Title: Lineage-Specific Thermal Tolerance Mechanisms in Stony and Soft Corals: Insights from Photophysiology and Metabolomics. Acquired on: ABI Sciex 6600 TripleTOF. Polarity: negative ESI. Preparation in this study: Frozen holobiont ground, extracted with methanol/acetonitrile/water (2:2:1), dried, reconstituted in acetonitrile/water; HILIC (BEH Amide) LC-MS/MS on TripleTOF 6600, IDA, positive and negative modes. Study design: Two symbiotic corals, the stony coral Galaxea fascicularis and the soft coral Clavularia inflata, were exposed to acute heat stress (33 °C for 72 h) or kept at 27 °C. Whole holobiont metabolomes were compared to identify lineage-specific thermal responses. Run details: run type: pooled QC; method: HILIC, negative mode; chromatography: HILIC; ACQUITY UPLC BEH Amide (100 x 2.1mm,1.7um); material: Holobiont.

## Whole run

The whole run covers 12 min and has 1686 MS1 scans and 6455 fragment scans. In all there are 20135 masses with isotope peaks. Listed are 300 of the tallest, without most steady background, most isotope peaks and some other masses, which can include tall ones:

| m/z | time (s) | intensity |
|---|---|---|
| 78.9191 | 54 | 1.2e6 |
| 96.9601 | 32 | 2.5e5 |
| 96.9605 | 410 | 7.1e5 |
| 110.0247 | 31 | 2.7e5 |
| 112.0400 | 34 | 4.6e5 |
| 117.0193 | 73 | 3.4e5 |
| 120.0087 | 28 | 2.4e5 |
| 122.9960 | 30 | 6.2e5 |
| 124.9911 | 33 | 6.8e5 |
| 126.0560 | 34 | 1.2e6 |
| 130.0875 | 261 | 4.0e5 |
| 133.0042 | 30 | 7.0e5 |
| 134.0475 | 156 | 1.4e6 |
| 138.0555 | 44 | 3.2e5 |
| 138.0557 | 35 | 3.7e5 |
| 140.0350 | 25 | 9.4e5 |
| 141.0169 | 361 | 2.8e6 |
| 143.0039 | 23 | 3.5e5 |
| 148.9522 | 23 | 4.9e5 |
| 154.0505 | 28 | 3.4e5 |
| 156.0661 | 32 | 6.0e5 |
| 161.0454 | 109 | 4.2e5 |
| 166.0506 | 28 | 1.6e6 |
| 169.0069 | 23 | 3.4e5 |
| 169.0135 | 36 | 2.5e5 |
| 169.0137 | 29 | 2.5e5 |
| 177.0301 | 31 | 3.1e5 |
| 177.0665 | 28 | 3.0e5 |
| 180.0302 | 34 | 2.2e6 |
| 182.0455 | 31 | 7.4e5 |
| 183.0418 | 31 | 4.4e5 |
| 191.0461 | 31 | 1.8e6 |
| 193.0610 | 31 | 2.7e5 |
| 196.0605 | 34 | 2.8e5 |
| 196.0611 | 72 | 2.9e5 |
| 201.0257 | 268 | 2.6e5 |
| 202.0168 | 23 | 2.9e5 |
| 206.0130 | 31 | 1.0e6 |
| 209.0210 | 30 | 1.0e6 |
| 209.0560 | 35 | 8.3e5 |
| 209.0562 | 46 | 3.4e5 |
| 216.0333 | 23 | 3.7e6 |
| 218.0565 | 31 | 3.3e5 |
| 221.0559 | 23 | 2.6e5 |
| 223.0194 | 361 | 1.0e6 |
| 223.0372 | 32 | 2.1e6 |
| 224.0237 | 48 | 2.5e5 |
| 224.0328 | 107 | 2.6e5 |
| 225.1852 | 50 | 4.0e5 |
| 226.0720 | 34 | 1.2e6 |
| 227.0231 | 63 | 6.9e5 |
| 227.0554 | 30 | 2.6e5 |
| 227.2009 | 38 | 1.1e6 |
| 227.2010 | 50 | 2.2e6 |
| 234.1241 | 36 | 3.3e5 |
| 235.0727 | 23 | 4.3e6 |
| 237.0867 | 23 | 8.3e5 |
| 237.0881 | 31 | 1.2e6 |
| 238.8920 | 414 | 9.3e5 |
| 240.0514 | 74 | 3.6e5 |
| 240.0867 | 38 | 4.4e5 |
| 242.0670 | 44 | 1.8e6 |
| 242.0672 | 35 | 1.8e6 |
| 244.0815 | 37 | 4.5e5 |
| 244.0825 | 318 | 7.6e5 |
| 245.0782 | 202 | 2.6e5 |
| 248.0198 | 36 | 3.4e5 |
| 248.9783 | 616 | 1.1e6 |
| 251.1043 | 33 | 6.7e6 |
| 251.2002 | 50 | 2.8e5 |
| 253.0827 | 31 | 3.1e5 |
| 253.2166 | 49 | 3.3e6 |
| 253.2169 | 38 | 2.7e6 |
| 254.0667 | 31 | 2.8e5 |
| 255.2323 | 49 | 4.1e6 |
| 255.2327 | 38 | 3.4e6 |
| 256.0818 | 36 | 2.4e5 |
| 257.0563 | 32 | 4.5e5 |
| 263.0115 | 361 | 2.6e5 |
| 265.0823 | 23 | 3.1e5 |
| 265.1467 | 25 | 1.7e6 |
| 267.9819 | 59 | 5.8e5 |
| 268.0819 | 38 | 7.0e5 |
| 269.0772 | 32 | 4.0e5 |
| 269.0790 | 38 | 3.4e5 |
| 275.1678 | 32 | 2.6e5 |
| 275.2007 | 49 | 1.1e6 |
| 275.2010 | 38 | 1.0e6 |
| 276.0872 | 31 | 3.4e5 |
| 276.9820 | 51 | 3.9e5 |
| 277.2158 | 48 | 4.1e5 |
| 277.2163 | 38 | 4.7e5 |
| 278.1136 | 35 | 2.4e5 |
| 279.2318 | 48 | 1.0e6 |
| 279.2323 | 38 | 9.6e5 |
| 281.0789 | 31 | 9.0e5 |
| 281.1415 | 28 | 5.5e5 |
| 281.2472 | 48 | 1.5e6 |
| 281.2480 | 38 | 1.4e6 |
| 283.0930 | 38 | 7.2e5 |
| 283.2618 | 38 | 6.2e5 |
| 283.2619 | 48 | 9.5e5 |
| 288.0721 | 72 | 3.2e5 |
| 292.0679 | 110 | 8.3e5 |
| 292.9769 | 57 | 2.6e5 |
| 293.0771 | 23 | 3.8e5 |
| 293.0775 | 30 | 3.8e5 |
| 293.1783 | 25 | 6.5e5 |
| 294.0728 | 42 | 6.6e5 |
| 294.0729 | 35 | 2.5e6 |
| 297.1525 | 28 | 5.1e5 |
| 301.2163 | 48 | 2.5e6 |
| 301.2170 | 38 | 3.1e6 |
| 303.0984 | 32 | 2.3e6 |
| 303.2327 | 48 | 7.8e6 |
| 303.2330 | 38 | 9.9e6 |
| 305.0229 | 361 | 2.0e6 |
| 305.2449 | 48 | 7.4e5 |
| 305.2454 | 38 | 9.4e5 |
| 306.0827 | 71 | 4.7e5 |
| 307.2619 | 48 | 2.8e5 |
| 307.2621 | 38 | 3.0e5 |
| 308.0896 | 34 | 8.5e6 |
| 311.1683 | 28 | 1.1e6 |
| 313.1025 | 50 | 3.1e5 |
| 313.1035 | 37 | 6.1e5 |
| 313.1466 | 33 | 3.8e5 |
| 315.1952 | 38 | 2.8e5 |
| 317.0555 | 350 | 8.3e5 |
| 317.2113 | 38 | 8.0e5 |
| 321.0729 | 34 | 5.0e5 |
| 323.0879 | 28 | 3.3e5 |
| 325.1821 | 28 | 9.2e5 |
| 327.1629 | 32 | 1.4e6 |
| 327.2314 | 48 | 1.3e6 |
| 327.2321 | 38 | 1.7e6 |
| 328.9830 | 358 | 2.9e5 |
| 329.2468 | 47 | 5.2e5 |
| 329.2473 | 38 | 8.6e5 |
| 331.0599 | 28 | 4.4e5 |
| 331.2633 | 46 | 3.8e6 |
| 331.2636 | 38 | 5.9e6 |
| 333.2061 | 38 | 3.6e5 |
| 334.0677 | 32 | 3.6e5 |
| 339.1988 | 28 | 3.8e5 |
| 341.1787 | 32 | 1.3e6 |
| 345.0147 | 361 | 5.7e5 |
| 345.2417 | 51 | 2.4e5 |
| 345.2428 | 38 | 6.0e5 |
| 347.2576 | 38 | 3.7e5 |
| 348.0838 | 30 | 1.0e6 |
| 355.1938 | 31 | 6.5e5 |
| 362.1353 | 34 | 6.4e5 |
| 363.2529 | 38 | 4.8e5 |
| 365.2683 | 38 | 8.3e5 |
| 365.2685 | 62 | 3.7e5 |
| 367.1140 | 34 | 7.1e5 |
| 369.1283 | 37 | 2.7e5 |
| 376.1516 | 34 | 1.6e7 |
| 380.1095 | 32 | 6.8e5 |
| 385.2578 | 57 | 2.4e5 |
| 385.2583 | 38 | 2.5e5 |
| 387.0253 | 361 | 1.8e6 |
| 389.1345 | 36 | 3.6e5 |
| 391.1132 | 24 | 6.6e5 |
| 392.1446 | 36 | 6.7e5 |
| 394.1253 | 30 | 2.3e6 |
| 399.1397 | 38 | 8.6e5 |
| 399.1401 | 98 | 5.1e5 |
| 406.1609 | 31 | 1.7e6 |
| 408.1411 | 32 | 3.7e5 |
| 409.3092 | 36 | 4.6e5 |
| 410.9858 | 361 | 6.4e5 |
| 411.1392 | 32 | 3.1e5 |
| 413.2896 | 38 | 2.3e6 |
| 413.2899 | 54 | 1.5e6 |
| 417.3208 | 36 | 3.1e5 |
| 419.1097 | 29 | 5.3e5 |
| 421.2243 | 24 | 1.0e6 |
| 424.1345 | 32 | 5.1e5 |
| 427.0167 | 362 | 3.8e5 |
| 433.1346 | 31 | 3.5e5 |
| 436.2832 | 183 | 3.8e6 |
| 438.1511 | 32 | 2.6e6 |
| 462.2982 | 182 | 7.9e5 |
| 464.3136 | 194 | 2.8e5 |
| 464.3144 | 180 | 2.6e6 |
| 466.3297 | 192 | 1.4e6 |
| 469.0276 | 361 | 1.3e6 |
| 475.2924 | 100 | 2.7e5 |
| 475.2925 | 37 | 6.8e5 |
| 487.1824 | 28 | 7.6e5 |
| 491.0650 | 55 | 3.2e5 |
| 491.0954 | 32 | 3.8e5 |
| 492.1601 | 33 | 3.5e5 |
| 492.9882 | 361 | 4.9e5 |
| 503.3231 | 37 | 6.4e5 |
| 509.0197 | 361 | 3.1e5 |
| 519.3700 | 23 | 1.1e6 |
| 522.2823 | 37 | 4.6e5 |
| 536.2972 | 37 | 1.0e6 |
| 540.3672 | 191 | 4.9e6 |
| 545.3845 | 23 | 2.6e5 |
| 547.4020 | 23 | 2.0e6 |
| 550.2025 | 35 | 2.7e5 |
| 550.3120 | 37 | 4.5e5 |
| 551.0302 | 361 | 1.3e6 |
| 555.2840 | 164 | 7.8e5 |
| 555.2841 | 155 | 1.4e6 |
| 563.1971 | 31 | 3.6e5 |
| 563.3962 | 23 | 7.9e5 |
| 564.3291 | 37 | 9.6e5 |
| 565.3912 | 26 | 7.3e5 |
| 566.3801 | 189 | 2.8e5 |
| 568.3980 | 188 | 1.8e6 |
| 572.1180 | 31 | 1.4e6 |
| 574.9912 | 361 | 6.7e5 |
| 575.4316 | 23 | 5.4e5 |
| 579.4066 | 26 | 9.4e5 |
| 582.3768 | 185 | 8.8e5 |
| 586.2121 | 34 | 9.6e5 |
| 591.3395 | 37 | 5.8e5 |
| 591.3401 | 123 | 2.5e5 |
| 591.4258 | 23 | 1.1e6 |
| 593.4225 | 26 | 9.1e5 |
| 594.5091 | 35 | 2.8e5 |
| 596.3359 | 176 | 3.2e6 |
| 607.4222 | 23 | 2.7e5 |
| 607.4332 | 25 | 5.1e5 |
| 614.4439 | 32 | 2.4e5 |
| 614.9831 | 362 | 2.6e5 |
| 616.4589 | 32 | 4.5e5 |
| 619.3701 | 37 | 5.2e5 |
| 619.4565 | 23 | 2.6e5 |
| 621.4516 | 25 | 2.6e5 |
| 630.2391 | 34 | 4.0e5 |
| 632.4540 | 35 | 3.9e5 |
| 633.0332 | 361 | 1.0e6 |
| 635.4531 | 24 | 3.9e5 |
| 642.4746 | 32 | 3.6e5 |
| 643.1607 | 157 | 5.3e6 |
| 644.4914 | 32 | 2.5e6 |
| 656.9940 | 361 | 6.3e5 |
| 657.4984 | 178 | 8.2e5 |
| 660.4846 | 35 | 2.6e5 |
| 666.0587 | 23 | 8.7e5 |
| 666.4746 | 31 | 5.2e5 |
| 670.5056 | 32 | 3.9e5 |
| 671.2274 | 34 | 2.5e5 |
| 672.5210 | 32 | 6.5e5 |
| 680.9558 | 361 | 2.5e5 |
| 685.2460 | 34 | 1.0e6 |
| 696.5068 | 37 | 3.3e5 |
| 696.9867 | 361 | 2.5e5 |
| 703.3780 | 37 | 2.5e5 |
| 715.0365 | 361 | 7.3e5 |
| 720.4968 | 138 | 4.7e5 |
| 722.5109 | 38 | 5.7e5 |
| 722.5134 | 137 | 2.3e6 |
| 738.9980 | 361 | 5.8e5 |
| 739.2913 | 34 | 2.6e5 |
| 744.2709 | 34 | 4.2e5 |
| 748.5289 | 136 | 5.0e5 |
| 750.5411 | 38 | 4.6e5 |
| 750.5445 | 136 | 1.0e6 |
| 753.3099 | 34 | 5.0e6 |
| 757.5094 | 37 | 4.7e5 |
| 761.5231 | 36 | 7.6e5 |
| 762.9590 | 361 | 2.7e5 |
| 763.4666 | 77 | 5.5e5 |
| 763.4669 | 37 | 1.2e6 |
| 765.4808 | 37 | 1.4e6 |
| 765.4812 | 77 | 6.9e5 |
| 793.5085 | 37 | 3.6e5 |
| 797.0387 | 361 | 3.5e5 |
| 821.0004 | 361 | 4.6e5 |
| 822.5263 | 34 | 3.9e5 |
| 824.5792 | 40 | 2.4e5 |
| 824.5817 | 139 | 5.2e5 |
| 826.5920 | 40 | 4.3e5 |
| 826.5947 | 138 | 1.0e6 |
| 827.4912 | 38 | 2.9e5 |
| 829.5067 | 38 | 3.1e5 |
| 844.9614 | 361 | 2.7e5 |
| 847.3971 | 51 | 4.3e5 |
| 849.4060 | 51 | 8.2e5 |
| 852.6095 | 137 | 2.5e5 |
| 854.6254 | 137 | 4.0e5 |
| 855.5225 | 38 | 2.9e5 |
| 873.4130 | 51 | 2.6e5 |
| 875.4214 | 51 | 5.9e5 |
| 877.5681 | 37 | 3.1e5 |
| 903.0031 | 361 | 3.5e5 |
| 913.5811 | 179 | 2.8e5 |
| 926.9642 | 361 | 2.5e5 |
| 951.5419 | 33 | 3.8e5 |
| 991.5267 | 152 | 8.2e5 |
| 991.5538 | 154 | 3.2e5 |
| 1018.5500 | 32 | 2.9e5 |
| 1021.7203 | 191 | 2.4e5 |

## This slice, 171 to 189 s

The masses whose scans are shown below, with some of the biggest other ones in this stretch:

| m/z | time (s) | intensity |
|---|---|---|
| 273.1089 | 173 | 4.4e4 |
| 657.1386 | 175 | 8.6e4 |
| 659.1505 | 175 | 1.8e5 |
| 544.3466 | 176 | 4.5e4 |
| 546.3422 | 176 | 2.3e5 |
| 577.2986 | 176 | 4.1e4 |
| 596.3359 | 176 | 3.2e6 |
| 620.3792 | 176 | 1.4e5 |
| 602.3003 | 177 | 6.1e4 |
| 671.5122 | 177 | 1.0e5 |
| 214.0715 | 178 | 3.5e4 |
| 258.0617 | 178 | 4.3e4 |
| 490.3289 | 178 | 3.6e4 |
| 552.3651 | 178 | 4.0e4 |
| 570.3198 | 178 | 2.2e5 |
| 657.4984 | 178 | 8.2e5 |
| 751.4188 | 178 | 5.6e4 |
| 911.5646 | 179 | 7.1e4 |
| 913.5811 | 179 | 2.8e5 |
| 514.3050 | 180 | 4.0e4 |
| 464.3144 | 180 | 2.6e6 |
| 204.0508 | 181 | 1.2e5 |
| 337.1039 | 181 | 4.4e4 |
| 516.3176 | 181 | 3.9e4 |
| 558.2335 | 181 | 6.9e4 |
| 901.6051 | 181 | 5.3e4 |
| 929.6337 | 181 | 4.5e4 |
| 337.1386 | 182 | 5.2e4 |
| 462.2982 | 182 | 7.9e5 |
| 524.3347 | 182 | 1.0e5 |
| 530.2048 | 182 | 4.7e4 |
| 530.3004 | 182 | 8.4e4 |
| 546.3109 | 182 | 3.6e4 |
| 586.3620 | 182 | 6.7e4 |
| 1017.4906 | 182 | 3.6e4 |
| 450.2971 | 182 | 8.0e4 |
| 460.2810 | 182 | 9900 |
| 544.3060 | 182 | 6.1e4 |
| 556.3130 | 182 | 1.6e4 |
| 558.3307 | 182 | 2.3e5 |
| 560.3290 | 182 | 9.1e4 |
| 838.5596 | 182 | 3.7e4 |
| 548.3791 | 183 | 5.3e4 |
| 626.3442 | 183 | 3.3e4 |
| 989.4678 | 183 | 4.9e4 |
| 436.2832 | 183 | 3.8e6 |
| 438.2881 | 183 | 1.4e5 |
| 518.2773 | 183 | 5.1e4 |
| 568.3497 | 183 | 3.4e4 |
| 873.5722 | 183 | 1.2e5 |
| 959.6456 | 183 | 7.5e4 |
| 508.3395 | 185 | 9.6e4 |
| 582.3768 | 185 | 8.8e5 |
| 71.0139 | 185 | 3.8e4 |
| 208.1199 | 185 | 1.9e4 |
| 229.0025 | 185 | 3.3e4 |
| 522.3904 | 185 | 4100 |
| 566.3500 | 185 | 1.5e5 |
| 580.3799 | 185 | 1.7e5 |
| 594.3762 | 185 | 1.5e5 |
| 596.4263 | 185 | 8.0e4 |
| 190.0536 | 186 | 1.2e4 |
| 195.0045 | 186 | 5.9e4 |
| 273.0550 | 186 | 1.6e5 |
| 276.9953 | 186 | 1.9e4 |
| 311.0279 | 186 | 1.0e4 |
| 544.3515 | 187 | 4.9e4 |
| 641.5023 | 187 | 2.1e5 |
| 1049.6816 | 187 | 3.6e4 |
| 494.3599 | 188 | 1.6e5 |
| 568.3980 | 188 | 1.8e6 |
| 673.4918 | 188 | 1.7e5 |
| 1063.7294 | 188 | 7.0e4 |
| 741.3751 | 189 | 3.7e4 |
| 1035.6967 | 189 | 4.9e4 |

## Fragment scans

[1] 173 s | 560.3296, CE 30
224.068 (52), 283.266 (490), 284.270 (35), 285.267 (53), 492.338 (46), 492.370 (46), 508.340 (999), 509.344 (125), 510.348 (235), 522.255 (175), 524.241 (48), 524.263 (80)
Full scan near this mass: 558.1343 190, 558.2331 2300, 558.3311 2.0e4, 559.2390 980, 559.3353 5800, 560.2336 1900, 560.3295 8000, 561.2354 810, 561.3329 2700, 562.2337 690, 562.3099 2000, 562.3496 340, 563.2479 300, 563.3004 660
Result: Likely the lipid LPC 18:0 (C26H54NO7P, [M+Cl]-). What was isolated is the M+2 isotope of that ion.

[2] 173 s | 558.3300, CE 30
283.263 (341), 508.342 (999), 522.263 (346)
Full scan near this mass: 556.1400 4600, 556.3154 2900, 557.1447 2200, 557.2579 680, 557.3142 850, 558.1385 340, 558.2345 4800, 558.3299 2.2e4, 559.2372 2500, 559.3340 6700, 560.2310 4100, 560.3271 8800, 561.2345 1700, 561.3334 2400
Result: Ion formula C26H54ClNO7P-; adduct and structure open.

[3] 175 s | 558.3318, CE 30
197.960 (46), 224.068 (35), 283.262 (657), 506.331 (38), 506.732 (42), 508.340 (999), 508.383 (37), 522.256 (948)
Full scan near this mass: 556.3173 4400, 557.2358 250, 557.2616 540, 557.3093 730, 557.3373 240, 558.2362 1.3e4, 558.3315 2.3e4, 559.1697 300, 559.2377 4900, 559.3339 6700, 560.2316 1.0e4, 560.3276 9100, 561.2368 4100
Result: Tentatively the lipid LPC 18:0 (C26H54NO7P, [M+Cl]-).
Peak formulas, by exact mass:
  283.262 C18H35O2-

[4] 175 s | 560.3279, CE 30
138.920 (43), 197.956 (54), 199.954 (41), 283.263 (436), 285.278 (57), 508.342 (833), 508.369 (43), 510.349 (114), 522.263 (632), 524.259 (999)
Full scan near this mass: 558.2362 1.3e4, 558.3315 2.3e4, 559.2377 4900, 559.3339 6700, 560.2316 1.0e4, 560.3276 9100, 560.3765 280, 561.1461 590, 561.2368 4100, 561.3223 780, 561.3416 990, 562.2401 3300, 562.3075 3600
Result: Ion formula probably C26H54ClNO7P-. What was isolated is the M+2 isotope of that ion. The spectrum may be mixed.

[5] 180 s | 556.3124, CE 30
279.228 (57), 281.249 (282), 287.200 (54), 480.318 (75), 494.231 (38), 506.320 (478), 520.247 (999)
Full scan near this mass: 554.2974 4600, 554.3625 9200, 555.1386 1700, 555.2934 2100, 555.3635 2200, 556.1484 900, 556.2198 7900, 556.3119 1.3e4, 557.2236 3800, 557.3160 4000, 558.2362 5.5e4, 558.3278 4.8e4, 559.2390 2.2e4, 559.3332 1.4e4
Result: Ion formula C26H52ClNO7P-; adduct and structure open. This scan alone may not settle the call. Much of the strong signal is not assigned to this ion.

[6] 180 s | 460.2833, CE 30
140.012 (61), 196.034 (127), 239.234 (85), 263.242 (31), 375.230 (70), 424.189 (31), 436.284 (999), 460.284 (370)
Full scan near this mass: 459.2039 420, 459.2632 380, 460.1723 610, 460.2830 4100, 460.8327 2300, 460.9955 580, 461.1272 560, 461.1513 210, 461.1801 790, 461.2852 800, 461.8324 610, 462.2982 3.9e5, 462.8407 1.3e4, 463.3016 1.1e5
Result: Ion formula C23H43NO6P-; adduct and structure open. This scan alone may not settle the call.

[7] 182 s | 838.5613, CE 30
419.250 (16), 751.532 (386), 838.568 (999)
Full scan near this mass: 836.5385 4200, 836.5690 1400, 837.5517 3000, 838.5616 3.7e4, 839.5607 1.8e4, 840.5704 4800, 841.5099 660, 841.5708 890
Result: Ion formula C46H81NO10P-; adduct and structure open.

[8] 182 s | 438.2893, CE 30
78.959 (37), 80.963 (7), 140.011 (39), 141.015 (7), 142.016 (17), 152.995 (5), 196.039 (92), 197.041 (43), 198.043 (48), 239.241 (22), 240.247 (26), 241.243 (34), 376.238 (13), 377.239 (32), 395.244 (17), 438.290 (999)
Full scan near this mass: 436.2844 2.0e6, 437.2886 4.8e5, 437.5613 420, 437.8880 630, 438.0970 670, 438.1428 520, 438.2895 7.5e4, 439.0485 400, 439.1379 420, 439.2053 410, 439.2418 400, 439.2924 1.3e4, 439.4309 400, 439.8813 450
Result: Likely the lipid LPE O-16:1 (C21H44NO6P, [M-H]-). What was isolated is the M+2 isotope of that ion.

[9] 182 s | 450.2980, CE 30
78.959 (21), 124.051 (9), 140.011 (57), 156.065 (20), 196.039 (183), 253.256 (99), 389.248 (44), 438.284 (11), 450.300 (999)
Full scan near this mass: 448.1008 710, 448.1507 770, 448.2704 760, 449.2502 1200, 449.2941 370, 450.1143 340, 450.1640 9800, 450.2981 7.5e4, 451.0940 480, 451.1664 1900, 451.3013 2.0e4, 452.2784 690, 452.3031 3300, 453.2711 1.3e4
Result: Ion formula C22H45NO6P-; adduct and structure open.
Peak formulas, by exact mass:
  78.959 O3P-
  140.011 C2H7NO4P-
  156.065 C7H10NO3-
  253.256 C17H33O- loss of C5H12NO5P
  389.248 C20H38O5P- loss of C2H7NO
  450.300 C22H45NO6P- precursor

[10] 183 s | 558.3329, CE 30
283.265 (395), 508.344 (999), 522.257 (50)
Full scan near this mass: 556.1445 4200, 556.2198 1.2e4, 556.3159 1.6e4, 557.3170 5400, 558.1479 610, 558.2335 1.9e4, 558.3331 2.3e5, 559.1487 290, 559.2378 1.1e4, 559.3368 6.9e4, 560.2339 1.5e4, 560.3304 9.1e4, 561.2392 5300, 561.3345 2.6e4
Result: Ion formula C26H54ClNO7P-; adduct and structure open.

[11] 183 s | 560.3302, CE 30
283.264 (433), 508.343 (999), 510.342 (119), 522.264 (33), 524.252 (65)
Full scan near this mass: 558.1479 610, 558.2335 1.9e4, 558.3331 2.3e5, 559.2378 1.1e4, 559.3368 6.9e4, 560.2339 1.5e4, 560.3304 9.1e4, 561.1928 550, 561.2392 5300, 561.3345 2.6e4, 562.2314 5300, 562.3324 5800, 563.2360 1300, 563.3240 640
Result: Ion formula probably C26H54ClNO7P-. What was isolated is the M+2 isotope of that ion.

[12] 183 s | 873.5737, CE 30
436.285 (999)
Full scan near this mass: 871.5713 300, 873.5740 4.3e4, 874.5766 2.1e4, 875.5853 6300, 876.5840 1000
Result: Ion formula C42H87N2O12P2-; adduct and structure open. Another ion of the same compound would help confirm this.

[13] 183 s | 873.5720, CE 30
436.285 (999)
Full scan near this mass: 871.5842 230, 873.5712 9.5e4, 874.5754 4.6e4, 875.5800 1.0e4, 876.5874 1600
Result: Likely the lipid LPE O-16:1 (C21H44NO6P, [2M-H]-). Another ion of the same compound would help confirm this.

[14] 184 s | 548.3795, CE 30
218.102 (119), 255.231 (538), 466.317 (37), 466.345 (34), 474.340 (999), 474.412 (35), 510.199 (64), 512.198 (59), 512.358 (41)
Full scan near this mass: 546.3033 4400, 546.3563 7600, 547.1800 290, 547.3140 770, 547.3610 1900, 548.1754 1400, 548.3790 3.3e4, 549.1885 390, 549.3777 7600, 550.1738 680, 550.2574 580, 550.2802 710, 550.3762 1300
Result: Formula candidates: C28H54NO9-, score 0.68. Assuming C28H54NO9-: fragment formulas: 512.358 C28H50NO7-, 474.340 C25H48NO7-, 255.231 C16H31O2-, 218.102 C9H16NO5-. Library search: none.

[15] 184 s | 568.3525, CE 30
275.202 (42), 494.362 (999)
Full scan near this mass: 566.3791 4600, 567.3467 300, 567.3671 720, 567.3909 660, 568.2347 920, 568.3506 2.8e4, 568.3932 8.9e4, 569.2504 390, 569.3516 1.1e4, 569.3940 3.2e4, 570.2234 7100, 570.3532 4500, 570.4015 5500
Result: Ion formula probably C28H56ClNO6P-. Another ion of the same compound would help confirm this. The spectrum may be mixed.

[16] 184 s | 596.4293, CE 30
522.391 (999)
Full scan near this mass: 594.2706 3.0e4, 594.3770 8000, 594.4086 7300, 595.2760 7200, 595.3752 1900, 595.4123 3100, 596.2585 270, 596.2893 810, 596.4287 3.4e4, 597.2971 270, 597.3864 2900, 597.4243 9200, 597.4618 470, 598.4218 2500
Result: Ion formula probably C30H63NO8P-.
Structure candidates for C28H60NO6P [M+CH3COO]-, most likely first:
  23% CCCCCCCCCCCCCCCCCCOCC(COP(=O)([O-])OCC[N+](C)(C)C)OCC
  8% CC(C)CCCC(C)CCCC(C)CCCC(C)CCC(OP(=O)([O-])OCC[N+](C)(C)C)C(O)CO
  69% something else
Peak formulas, by exact mass:
  522.391 C27H57NO6P- loss of C3H6O2

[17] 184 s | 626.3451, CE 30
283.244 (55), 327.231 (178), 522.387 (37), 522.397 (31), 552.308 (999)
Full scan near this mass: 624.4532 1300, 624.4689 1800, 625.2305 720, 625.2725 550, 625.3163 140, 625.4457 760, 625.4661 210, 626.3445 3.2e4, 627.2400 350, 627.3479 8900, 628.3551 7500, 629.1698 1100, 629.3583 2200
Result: Likely the lipid LPC 22:6 (C30H50NO7P, [M+CH3COO]-). This scan alone may not settle the call.
Peak formulas, by exact mass:
  283.244 C21H31-
  552.308 C29H47NO7P- loss of C3H6O2

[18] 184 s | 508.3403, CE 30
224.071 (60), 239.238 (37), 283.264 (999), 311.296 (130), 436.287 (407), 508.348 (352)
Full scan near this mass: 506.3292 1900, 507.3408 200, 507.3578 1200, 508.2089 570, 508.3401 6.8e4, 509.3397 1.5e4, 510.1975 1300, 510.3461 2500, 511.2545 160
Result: Lipid: LPE 20:0 (C25H52NO7P, [M-H]-).
Peak formulas, by exact mass:
  283.264 C18H35O2-
  311.296 C20H39O2- loss of C5H12NO5P
  436.287 C21H43NO6P- loss of C4H8O

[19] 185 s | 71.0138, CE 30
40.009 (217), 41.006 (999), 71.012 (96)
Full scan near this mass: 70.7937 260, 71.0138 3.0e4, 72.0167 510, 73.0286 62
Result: Ion formula C3H3O2-; adduct and structure open. May be an in-source fragment.

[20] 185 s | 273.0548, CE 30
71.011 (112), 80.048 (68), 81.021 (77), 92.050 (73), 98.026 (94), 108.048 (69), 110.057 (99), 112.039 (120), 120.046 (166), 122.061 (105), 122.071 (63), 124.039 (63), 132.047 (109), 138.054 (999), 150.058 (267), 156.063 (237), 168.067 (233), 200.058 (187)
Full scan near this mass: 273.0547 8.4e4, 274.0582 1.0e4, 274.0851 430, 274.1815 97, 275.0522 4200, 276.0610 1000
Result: Fragments with one fitting formula: 98.026 C4H4NO2-, 92.050 C6H6N-. No confident formula. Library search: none.

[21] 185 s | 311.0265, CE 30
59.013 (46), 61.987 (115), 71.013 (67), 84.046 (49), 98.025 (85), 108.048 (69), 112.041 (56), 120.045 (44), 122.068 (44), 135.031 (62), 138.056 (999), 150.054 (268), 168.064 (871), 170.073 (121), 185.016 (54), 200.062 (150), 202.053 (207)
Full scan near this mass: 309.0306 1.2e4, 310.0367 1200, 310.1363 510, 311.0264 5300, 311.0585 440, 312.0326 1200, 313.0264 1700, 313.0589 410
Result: Formula candidates: C11H11N4O3S2-, score 0.51. Assuming C11H11N4O3S2-: assigned product ions: 170.073 C10H8N3-, 138.056 C7H8NO2-, 120.045 C7H6NO-, 112.041 C5H6NO2-, 98.025 C4H4NO2-, 84.046 C4H6NO-, 71.013 C3H3O2-, 59.013 C2H3O2-. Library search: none.

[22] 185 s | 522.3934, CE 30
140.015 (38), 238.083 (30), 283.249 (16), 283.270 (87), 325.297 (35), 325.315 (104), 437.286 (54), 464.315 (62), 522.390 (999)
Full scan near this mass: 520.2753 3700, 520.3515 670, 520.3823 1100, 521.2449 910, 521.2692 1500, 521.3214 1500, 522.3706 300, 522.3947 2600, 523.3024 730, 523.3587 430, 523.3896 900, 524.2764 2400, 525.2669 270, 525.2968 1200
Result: Elutes with scan 16, which has this ion among its fragments, so it may be a piece formed before the scan. Going by this scan only: Ion formula probably C27H57NO6P-. Another ion of the same compound would help confirm this.

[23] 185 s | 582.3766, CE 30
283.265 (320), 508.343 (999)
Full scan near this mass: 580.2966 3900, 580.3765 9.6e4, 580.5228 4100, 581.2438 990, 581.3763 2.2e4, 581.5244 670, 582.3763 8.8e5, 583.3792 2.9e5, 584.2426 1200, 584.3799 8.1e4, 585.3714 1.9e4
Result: Likely the lipid LPC 18:0 (C26H54NO7P, [M+CH3COO]-).
Peak formulas, by exact mass:
  283.265 C18H35O2-
  508.343 C25H51NO7P- loss of C3H6O2

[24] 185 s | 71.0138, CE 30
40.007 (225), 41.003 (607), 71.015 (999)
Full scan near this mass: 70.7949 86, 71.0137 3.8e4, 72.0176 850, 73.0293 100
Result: Ion formula C3H3O2-; adduct and structure open.
Structure candidates for C3H4O2 [M-H]-, most likely first:
  8% Acrylic acid, C=CC(=O)O
  8% 3-methylideneoxiran-2-ol, C=C1OC1O
  8% oxiran-2-ylidenemethanol, OC=C1CO1
  7% 2-oxabicyclo[1.1.0]butan-4-ol, OC1C2OC12
  6% 2-oxabicyclo[1.1.0]butan-1-ol, OC12CC1O2
  63% something else
Peak formulas, by exact mass:
  41.003 C2HO- loss of CH2O
  71.015 C3H3O2- precursor

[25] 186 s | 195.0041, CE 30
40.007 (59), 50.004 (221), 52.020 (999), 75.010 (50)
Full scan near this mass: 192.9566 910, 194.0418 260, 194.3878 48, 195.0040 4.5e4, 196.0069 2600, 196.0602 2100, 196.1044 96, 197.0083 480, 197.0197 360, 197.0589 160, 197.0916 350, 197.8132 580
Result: Likely formula C7H4N2O5 ([M-H]-, ion C7H3N2O5-).

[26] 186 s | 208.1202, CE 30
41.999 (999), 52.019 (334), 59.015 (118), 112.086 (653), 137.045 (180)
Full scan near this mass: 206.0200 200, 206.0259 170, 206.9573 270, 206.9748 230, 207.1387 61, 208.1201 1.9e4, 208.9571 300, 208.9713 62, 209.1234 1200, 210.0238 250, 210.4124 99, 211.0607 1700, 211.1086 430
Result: Fragments with one fitting formula: 59.015 C2H3O2-. No confident formula. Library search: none.

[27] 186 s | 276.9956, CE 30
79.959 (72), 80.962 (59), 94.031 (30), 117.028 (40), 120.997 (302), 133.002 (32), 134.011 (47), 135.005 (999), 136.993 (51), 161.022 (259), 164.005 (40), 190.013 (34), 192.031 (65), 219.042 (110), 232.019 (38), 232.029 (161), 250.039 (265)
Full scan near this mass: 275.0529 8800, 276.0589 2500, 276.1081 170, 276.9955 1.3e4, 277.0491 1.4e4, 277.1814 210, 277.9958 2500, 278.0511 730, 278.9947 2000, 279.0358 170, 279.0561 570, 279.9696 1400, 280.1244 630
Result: Formula candidates: C8H9N2O5S2-, score 0.49. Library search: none. The spectrum may be mixed.

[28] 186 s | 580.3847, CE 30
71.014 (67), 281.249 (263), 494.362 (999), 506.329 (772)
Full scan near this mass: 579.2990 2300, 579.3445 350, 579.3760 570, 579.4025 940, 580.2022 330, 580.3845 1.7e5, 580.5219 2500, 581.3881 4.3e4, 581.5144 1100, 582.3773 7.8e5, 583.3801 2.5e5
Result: Formula candidates: C32H54NO8-, score 0.63. Top candidate: [M-H]- of C32H55NO8. Assuming C32H54NO8-: assigned ions: 281.249 C18H33O2-, 71.014 C3H3O2-. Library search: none.

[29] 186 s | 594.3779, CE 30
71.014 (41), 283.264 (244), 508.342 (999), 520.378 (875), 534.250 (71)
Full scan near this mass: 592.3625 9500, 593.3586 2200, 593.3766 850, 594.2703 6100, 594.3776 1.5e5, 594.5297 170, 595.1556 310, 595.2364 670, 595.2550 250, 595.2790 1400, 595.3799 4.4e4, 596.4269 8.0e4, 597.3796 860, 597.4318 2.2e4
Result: Precursor loses C2H2O3 to 520.378. Formula candidates: C29H57NO9P-, score 0.69; C36H52NO6-, score 0.27. Assuming C29H57NO9P-: fragments: 520.378 C27H55NO6P-, 508.342 C25H51NO7P-, 283.264 C18H35O2-, 71.014 C3H3O2-. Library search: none.

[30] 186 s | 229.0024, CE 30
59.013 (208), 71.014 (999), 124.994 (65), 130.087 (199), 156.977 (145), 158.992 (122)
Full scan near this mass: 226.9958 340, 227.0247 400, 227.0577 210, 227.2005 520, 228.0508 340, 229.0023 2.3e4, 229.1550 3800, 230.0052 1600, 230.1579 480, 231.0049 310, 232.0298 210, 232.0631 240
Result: Formula candidates: C5H9O8S-, score 0.67. Top candidate: [M-H]- of C5H10O8S. Assuming C5H9O8S-: peaks explained: 158.992 C5H3O6-, 71.014 C3H3O2-, 59.013 C2H3O2-. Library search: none.

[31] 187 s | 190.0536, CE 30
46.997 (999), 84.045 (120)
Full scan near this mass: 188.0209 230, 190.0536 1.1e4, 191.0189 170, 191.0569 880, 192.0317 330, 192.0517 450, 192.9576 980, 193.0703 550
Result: [M-H]- of C7H13NO3S; best candidate, uncertain: N-acetyl-dl-methionine, CSCCC(NC(C)=O)C(=O)O.
Structure candidates for C7H13NO3S [M-H]-, most likely first:
  69% N-acetyl-dl-methionine, CSCCC(NC(C)=O)C(=O)O
  31% something else
Peak formulas, by exact mass:
  46.997 CH3S- loss of C6H9NO3
  84.045 C4H6NO- loss of C3H6O2S

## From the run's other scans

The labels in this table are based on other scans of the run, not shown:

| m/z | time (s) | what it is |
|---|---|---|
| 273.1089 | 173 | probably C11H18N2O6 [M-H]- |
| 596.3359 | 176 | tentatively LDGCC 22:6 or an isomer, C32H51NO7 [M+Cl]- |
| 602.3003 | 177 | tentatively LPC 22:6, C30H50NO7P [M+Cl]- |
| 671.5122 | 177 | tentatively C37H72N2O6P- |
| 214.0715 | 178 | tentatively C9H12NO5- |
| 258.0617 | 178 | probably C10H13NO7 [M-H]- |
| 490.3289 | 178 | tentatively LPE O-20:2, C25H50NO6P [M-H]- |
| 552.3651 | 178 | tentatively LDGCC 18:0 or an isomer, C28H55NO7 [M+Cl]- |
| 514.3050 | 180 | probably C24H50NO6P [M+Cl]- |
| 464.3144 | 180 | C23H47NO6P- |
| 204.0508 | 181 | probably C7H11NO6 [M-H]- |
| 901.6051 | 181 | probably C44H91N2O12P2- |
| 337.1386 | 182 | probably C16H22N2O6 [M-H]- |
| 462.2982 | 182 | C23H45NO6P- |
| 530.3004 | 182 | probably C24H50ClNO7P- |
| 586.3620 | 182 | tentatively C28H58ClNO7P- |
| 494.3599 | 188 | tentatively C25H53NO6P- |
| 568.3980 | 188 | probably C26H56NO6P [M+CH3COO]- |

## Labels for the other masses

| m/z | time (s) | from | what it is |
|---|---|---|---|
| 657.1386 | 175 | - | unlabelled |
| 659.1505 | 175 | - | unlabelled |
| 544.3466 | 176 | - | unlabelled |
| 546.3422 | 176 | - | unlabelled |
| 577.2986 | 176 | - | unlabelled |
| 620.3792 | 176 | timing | probably [M+CH3COO]- of the molecule that gives 596.3359 (tentatively LDGCC 22:6 or an isomer) |
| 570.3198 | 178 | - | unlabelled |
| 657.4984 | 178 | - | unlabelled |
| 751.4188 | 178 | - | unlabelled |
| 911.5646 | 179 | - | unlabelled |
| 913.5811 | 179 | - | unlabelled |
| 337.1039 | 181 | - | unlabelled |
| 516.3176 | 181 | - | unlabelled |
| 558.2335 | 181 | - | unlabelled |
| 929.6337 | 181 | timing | probably [2M-H]- of the molecule that gives 464.3144 (C23H48NO6P) |
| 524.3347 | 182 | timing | probably [M+CH3COO]- of the molecule that gives 464.3144 (C23H48NO6P) |
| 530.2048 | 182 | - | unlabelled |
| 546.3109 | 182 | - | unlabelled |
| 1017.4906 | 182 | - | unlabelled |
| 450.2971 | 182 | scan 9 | C22H45NO6P- |
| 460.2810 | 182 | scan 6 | probably C23H43NO6P- |
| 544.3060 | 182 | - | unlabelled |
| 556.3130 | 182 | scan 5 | probably C26H52ClNO7P- (the spectrum may be mixed) |
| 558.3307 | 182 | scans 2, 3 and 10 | tentatively LPC 18:0, C26H54NO7P [M+Cl]- |
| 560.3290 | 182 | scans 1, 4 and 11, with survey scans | probably an isotope peak of 558.3307 |
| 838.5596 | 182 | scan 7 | probably C46H81NO10P- |
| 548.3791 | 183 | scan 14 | unlabelled |
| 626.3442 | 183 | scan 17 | likely LPC 22:6, C30H50NO7P [M+CH3COO]- |
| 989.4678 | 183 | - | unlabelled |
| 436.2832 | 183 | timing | probably [M-H]- of the molecule that gives 873.5722 (likely LPE O-16:1) |
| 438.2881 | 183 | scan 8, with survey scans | probably an isotope peak of 436.2832 |
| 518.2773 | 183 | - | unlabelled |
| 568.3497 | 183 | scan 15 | tentatively C28H56ClNO6P- (the spectrum may be mixed) |
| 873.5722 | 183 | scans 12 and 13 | likely LPE O-16:1, C21H44NO6P [2M-H]- |
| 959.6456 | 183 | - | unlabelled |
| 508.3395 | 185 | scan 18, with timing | LPE 20:0, C25H52NO7P [M-H]-, though it may just be an in-source fragment of the molecule that gives 582.3768 (likely LPC 18:0) |
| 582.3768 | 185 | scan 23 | likely LPC 18:0, C26H54NO7P [M+CH3COO]- |
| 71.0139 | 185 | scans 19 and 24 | probably C3H3O2- |
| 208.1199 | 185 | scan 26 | unlabelled |
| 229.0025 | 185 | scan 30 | unlabelled |
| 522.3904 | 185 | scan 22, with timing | C27H57NO6P-, probably an in-source fragment of the molecule that gives 596.4263 (tentatively C30H63NO8P-) |
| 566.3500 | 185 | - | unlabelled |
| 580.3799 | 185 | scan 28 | unlabelled |
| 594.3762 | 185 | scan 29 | unlabelled |
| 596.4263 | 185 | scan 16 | tentatively C30H63NO8P- |
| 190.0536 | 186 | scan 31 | tentatively N-acetyl-dl-methionine, C7H13NO3S [M-H]- |
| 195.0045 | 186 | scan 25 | probably C7H4N2O5 [M-H]- |
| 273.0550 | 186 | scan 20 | unlabelled |
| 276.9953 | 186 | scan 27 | unlabelled |
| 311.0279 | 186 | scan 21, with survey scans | probably an isotope peak of 309.0315 |
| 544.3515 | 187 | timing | probably [M+Cl]- of the molecule that gives 568.3980 (C26H56NO6P) |
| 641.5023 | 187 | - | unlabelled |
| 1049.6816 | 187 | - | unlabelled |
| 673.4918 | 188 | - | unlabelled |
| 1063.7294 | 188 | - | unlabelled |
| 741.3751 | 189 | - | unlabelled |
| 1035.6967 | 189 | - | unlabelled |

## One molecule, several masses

- At 176 s, 2 masses probably come from one molecule, tentatively LDGCC 22:6 or an isomer (C32H51NO7): 596.3359 [M+Cl]- and 620.3792 [M+CH3COO]-.
- At 180 s, 3 masses probably come from one molecule, C23H48NO6P: 464.3144 [M-H]-, 524.3347 [M+CH3COO]- and 929.6337 [2M-H]-.
- At 183 s, 2 masses probably come from one molecule, likely LPE O-16:1 (C21H44NO6P): 873.5722 [2M-H]- and 436.2832 [M-H]-.
- At 188 s, 2 masses probably come from one molecule, C26H56NO6P: 568.3980 [M+CH3COO]- and 544.3515 [M+Cl]-.